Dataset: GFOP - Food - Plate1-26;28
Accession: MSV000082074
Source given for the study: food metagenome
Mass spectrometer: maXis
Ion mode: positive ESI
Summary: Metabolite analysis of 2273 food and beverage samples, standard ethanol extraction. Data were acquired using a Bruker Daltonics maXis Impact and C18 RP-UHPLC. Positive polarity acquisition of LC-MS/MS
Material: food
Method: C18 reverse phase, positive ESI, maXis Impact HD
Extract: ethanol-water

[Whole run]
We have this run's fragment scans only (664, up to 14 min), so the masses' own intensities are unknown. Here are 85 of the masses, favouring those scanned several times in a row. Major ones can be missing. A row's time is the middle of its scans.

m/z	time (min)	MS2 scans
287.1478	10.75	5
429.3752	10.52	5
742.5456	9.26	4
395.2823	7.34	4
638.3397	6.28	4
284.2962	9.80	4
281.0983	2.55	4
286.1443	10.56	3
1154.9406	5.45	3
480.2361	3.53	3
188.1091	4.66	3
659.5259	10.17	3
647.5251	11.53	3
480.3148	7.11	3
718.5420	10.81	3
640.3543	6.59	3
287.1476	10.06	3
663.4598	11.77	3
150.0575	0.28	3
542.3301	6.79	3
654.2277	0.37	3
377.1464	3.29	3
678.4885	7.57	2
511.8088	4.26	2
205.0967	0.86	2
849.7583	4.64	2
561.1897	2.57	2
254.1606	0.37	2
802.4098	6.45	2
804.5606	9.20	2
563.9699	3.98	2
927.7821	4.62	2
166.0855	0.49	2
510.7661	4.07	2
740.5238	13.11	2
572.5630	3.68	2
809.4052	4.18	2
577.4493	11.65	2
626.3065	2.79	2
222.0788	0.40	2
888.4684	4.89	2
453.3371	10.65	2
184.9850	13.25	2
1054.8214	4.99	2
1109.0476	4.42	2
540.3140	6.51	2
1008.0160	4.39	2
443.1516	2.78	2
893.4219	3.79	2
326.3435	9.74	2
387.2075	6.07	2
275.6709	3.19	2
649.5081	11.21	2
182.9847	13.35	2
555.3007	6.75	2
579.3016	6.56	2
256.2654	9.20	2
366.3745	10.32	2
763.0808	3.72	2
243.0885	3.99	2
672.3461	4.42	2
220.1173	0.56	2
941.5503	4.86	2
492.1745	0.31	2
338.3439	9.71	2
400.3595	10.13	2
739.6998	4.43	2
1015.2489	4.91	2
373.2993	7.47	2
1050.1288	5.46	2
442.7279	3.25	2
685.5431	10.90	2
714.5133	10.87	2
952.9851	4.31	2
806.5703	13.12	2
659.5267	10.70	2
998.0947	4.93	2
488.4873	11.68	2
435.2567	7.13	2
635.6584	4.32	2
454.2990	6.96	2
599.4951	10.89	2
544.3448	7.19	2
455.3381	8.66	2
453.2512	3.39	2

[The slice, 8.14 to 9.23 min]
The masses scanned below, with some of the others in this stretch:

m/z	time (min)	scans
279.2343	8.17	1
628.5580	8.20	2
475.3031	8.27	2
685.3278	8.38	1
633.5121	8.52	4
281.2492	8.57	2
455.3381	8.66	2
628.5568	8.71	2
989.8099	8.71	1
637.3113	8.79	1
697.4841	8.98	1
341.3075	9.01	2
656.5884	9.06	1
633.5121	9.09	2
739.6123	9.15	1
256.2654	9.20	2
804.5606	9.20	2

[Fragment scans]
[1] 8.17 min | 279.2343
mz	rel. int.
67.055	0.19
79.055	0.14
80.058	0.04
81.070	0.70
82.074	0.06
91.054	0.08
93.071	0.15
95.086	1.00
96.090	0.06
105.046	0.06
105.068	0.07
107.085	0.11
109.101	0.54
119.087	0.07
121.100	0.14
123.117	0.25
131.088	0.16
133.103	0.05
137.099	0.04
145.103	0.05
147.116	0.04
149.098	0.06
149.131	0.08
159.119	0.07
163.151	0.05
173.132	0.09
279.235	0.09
Likely the lipid FA 18:3 (C18H30O2, [M+H]+). Estimated probability 0.82.
Fragment ions:
  m/z 67.055 C5H7+
  m/z 79.055 C6H7+
  m/z 81.070 C6H9+
  m/z 91.054 C7H7+
  m/z 93.071 C7H9+
  m/z 95.086 C7H11+
  m/z 105.068 C8H9+
  m/z 107.085 C8H11+
  m/z 109.101 C8H13+
  m/z 119.087 C9H11+
  m/z 121.100 C9H13+
  m/z 123.117 C9H15+
  m/z 147.116 C11H15+
  m/z 149.131 C11H17+

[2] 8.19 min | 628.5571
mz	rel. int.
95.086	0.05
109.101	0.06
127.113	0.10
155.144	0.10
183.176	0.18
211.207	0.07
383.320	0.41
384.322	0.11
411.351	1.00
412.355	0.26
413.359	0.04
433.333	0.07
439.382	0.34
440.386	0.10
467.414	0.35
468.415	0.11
Best ion formula, uncertain: C37H74NO6+.
Fragment ions:
  m/z 95.086 C7H11+
  m/z 109.101 C8H13+
  m/z 127.113 C8H15O+
  m/z 155.144 C10H19O+
  m/z 183.176 C12H23O+
  m/z 211.207 C14H27O+
  m/z 411.351 C25H47O4+
  m/z 439.382 C27H51O4+
  m/z 467.414 C29H55O4+

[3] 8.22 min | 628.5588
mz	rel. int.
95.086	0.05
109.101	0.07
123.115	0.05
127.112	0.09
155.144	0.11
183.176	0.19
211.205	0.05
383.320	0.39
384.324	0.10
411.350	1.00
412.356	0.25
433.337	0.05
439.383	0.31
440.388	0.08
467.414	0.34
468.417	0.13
Best ion formula, uncertain: C37H74NO6+.
Fragment ions:
  m/z 95.086 C7H11+
  m/z 109.101 C8H13+
  m/z 123.115 C9H15+
  m/z 127.112 C8H15O+
  m/z 155.144 C10H19O+
  m/z 183.176 C12H23O+
  m/z 211.205 C14H27O+
  m/z 411.350 C25H47O4+

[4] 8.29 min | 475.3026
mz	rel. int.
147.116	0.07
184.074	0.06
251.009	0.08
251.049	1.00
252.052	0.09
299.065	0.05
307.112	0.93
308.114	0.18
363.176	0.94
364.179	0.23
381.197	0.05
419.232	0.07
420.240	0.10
Ion C28H44O4P+, likely [M+H]+ of C28H43O4P; structure open. Estimated probability 0.90. Class: Organic phosphoric acids and derivatives.
Fragment ions:
  m/z 147.116 C11H15+
  m/z 307.112 C16H20O4P+
  m/z 363.176 C20H28O4P+
  m/z 419.232 C24H36O4P+

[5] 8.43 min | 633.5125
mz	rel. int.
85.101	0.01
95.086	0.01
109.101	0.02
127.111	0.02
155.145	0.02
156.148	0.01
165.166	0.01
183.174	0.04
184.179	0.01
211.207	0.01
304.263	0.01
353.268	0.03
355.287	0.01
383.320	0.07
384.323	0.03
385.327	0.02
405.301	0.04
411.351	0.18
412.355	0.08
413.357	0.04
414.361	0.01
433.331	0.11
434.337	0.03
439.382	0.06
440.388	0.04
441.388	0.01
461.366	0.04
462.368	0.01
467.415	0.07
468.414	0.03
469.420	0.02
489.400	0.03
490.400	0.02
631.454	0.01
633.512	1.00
Composition C37H70NaO6+; not identified further.

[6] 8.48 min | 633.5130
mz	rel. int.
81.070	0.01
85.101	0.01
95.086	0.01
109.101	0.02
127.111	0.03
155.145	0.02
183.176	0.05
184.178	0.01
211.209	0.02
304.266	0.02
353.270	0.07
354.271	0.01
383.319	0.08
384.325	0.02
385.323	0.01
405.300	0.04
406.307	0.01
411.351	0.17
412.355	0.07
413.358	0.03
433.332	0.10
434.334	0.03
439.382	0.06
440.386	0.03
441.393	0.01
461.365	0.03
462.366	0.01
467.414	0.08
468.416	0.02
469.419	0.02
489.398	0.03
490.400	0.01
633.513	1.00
Ion C37H70NaO6+, likely [M+Na]+ of C37H70O6; structure open. Estimated probability 0.84. Class: Glycerolipids. This scan alone may not settle the call.
Fragment ions:
  m/z 81.070 C6H9+
  m/z 85.101 C6H13+
  m/z 95.086 C7H11+
  m/z 109.101 C8H13+
  m/z 127.111 C8H15O+
  m/z 183.176 C12H23O+
  m/z 383.319 C23H43O4+
  m/z 405.300 C23H42NaO4+
  m/z 411.351 C25H47O4+
  m/z 433.332 C25H46NaO4+
  m/z 439.382 C27H51O4+
  m/z 461.365 C27H50NaO4+
  m/z 633.513 C37H70NaO6+ precursor

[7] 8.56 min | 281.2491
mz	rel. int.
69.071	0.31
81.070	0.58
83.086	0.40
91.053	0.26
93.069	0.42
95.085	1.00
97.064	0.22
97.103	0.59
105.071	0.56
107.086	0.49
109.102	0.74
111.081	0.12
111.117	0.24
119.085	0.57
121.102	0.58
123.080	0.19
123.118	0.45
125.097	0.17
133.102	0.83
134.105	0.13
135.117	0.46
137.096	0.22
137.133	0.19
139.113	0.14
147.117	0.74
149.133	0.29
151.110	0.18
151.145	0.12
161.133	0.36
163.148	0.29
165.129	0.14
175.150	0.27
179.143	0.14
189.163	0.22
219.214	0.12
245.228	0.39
Composition C18H33O2+; not identified further. Estimated probability 1.00. Class: Fatty Acyls.
Fragment ions:
  m/z 69.071 C5H9+
  m/z 81.070 C6H9+
  m/z 83.086 C6H11+
  m/z 91.053 C7H7+
  m/z 93.069 C7H9+
  m/z 95.085 C7H11+
  m/z 97.064 C6H9O+
  m/z 97.103 C7H13+
  m/z 105.071 C8H9+
  m/z 107.086 C8H11+
  m/z 109.102 C8H13+
  m/z 111.081 C7H11O+
  m/z 111.117 C8H15+
  m/z 119.085 C9H11+
  m/z 121.102 C9H13+
  m/z 123.080 C8H11O+
  m/z 123.118 C9H15+
  m/z 125.097 C8H13O+
  m/z 133.102 C10H13+
  m/z 135.117 C10H15+
  m/z 137.096 C9H13O+
  m/z 137.133 C10H17+
  m/z 147.117 C11H15+
  m/z 149.133 C11H17+
  m/z 151.110 C10H15O+
  m/z 163.148 C12H19+
  m/z 179.143 C12H19O+
  m/z 245.228 C18H29+

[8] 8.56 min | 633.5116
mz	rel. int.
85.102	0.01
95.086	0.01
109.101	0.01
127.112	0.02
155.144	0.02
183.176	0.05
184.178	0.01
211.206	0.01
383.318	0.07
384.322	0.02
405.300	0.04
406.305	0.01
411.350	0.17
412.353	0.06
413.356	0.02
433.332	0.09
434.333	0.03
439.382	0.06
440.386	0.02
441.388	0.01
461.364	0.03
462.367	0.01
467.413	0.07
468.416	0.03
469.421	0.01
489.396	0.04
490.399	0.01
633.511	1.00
Ion C37H70NaO6+, likely [M+Na]+ of C37H70O6; structure open. Estimated probability 0.99. Class: Glycerolipids.
Fragment ions:
  m/z 85.102 C6H13+
  m/z 95.086 C7H11+
  m/z 109.101 C8H13+
  m/z 127.112 C8H15O+
  m/z 155.144 C10H19O+
  m/z 183.176 C12H23O+
  m/z 211.206 C14H27O+
  m/z 383.318 C23H43O4+
  m/z 405.300 C23H42NaO4+
  m/z 411.350 C25H47O4+
  m/z 433.332 C25H46NaO4+
  m/z 439.382 C27H51O4+
  m/z 461.364 C27H50NaO4+
  m/z 467.413 C29H55O4+
  m/z 489.396 C29H54NaO4+
  m/z 633.511 C37H70NaO6+ precursor

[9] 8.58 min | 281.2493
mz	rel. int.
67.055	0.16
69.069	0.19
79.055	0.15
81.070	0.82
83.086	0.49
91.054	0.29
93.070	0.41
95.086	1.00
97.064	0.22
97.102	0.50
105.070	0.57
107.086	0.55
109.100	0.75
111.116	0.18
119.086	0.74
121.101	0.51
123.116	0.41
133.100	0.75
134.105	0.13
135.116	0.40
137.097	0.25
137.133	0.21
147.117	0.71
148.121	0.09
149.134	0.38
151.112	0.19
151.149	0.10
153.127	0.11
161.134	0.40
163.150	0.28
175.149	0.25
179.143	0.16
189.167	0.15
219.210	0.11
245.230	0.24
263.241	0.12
Best ion formula, uncertain: C18H33O2+. Estimated probability 0.80.
Fragment ions:
  m/z 67.055 C5H7+
  m/z 69.069 C5H9+
  m/z 79.055 C6H7+
  m/z 81.070 C6H9+
  m/z 83.086 C6H11+
  m/z 91.054 C7H7+
  m/z 93.070 C7H9+
  m/z 95.086 C7H11+
  m/z 97.064 C6H9O+
  m/z 97.102 C7H13+
  m/z 105.070 C8H9+
  m/z 107.086 C8H11+
  m/z 109.100 C8H13+
  m/z 111.116 C8H15+
  m/z 119.086 C9H11+
  m/z 121.101 C9H13+
  m/z 123.116 C9H15+
  m/z 133.100 C10H13+
  m/z 135.116 C10H15+
  m/z 137.097 C9H13O+
  m/z 137.133 C10H17+
  m/z 147.117 C11H15+
  m/z 149.134 C11H17+
  m/z 151.112 C10H15O+
  m/z 151.149 C11H19+
  m/z 153.127 C10H17O+
  m/z 179.143 C12H19O+
  m/z 219.210 C16H27+

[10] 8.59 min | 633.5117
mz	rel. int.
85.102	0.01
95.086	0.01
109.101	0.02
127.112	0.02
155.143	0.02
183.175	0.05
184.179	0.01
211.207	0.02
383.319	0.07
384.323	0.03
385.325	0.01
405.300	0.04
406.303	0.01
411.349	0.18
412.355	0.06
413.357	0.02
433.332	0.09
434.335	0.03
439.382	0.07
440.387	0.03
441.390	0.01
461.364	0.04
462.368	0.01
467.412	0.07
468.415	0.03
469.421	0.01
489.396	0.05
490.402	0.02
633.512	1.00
Ion C37H70NaO6+, likely [M+Na]+ of C37H70O6; structure open. Estimated probability 0.92. Class: Glycerolipids. This scan alone may not settle the call.
Fragment ions:
  m/z 85.102 C6H13+
  m/z 95.086 C7H11+
  m/z 109.101 C8H13+
  m/z 127.112 C8H15O+
  m/z 155.143 C10H19O+
  m/z 183.175 C12H23O+
  m/z 211.207 C14H27O+
  m/z 383.319 C23H43O4+
  m/z 405.300 C23H42NaO4+
  m/z 411.349 C25H47O4+
  m/z 433.332 C25H46NaO4+
  m/z 439.382 C27H51O4+
  m/z 461.364 C27H50NaO4+
  m/z 467.412 C29H55O4+
  m/z 469.421 C29H57O4+
  m/z 489.396 C29H54NaO4+
  m/z 633.512 C37H70NaO6+ precursor

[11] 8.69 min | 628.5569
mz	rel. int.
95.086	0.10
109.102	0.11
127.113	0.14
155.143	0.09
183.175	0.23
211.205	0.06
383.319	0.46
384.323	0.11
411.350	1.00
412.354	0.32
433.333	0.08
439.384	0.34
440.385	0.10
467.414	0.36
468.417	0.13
Ion C37H74NO6+, likely [M+NH4]+ of C37H70O6; structure open. Estimated probability 0.82. Class: Glycerolipids. This scan alone may not settle the call.
Fragment ions:
  m/z 95.086 C7H11+
  m/z 109.102 C8H13+
  m/z 127.113 C8H15O+
  m/z 155.143 C10H19O+
  m/z 183.175 C12H23O+
  m/z 211.205 C14H27O+
  m/z 383.319 C23H43O4+
  m/z 411.350 C25H47O4+

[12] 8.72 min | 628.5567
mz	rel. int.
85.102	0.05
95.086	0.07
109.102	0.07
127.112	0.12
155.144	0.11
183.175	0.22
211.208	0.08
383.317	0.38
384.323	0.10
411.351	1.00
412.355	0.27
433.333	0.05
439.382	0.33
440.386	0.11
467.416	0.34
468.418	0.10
Ion C37H74NO6+, likely [M+NH4]+ of C37H70O6; structure open. Estimated probability 0.81. Class: Glycerolipids. This scan alone may not settle the call.
Fragment ions:
  m/z 85.102 C6H13+
  m/z 95.086 C7H11+
  m/z 109.102 C8H13+
  m/z 127.112 C8H15O+
  m/z 155.144 C10H19O+
  m/z 183.175 C12H23O+
  m/z 211.208 C14H27O+
  m/z 383.317 C23H43O4+
  m/z 411.351 C25H47O4+
  m/z 439.382 C27H51O4+

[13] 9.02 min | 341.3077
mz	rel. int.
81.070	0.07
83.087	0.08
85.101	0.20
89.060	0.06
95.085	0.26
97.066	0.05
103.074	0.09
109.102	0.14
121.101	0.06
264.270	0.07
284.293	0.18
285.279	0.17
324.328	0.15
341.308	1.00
A weak lead: MG 18:0, C21H42O4, [M+H-H2O]+. Estimated probability 0.64.
Fragment ions:
  m/z 81.070 C6H9+
  m/z 83.087 C6H11+
  m/z 85.101 C6H13+
  m/z 95.085 C7H11+
  m/z 97.066 C6H9O+
  m/z 103.074 C5H11O2+
  m/z 109.102 C8H13+
  m/z 121.101 C9H13+
  m/z 285.279 C18H37O2+
  m/z 341.308 C21H41O3+ precursor

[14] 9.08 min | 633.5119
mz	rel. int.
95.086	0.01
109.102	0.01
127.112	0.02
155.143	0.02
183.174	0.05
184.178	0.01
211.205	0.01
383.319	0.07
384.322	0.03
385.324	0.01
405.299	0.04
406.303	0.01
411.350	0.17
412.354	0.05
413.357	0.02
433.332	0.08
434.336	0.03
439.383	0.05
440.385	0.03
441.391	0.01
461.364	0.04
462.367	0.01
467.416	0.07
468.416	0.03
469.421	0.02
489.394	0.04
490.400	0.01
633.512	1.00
Ion C37H70NaO6+, likely [M+Na]+ of C37H70O6; structure open. Estimated probability 0.81. Class: Glycerolipids. This scan alone may not settle the call.
Fragment ions:
  m/z 95.086 C7H11+
  m/z 109.102 C8H13+
  m/z 127.112 C8H15O+
  m/z 155.143 C10H19O+
  m/z 183.174 C12H23O+
  m/z 211.205 C14H27O+
  m/z 383.319 C23H43O4+
  m/z 405.299 C23H42NaO4+
  m/z 411.350 C25H47O4+
  m/z 433.332 C25H46NaO4+
  m/z 461.364 C27H50NaO4+
  m/z 489.394 C29H54NaO4+
  m/z 633.512 C37H70NaO6+ precursor

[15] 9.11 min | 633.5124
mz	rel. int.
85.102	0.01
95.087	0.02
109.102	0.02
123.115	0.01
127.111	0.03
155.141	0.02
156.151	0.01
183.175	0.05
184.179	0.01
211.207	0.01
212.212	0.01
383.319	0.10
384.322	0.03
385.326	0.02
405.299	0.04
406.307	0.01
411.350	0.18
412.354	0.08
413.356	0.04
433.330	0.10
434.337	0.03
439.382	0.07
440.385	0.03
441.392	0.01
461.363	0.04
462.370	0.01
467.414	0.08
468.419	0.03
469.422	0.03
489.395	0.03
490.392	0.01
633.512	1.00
Ion C37H70NaO6+, likely [M+Na]+ of C37H70O6; structure open. This scan alone may not settle the call. Estimated probability 0.76.
Fragment ions:
  m/z 85.102 C6H13+
  m/z 95.087 C7H11+
  m/z 109.102 C8H13+
  m/z 127.111 C8H15O+
  m/z 155.141 C10H19O+
  m/z 183.175 C12H23O+
  m/z 211.207 C14H27O+
  m/z 383.319 C23H43O4+
  m/z 405.299 C23H42NaO4+
  m/z 411.350 C25H47O4+
  m/z 433.330 C25H46NaO4+
  m/z 439.382 C27H51O4+
  m/z 441.392 C27H53O4+
  m/z 461.363 C27H50NaO4+
  m/z 467.414 C29H55O4+
  m/z 469.422 C29H57O4+
  m/z 489.395 C29H54NaO4+
  m/z 633.512 C37H70NaO6+ precursor

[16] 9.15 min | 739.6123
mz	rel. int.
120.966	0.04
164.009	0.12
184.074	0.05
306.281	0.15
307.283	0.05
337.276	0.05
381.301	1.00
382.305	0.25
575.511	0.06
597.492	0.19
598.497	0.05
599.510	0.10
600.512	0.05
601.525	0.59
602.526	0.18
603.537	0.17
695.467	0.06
Best ion formula, uncertain: C42H84NaO8+. This scan alone may not settle the call. Estimated probability 0.86.
Fragment ions:
  m/z 337.276 C21H37O3+
  m/z 601.525 C39H69O4+

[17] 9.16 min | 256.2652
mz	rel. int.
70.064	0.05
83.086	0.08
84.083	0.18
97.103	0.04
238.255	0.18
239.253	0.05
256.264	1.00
Ion C16H34NO+, likely [M+H]+ of C16H33NO; structure open.

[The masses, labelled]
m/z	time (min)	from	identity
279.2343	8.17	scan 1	likely FA 18:3, C18H30O2 [M+H]+
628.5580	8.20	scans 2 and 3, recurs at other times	tentatively C37H74NO6+ (perhaps background, or a peak's tail)
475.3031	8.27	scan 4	probably C28H43O4P [M+H]+
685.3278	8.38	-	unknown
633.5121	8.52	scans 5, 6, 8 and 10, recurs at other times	probably C37H70O6 [M+Na]+ (perhaps background, or a peak's tail)
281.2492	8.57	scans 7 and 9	C18H33O2+
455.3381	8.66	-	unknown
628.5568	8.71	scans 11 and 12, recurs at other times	probably C37H70O6 [M+NH4]+ (perhaps background, or a peak's tail)
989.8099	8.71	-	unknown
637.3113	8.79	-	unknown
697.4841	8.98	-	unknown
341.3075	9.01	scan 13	tentatively MG 18:0, C21H42O4 [M+H-H2O]+
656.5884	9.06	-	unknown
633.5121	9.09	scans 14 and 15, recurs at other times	probably C37H70O6 [M+Na]+ (perhaps background, or a peak's tail)
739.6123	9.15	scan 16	tentatively C42H84NaO8+
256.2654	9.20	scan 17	probably C16H33NO [M+H]+
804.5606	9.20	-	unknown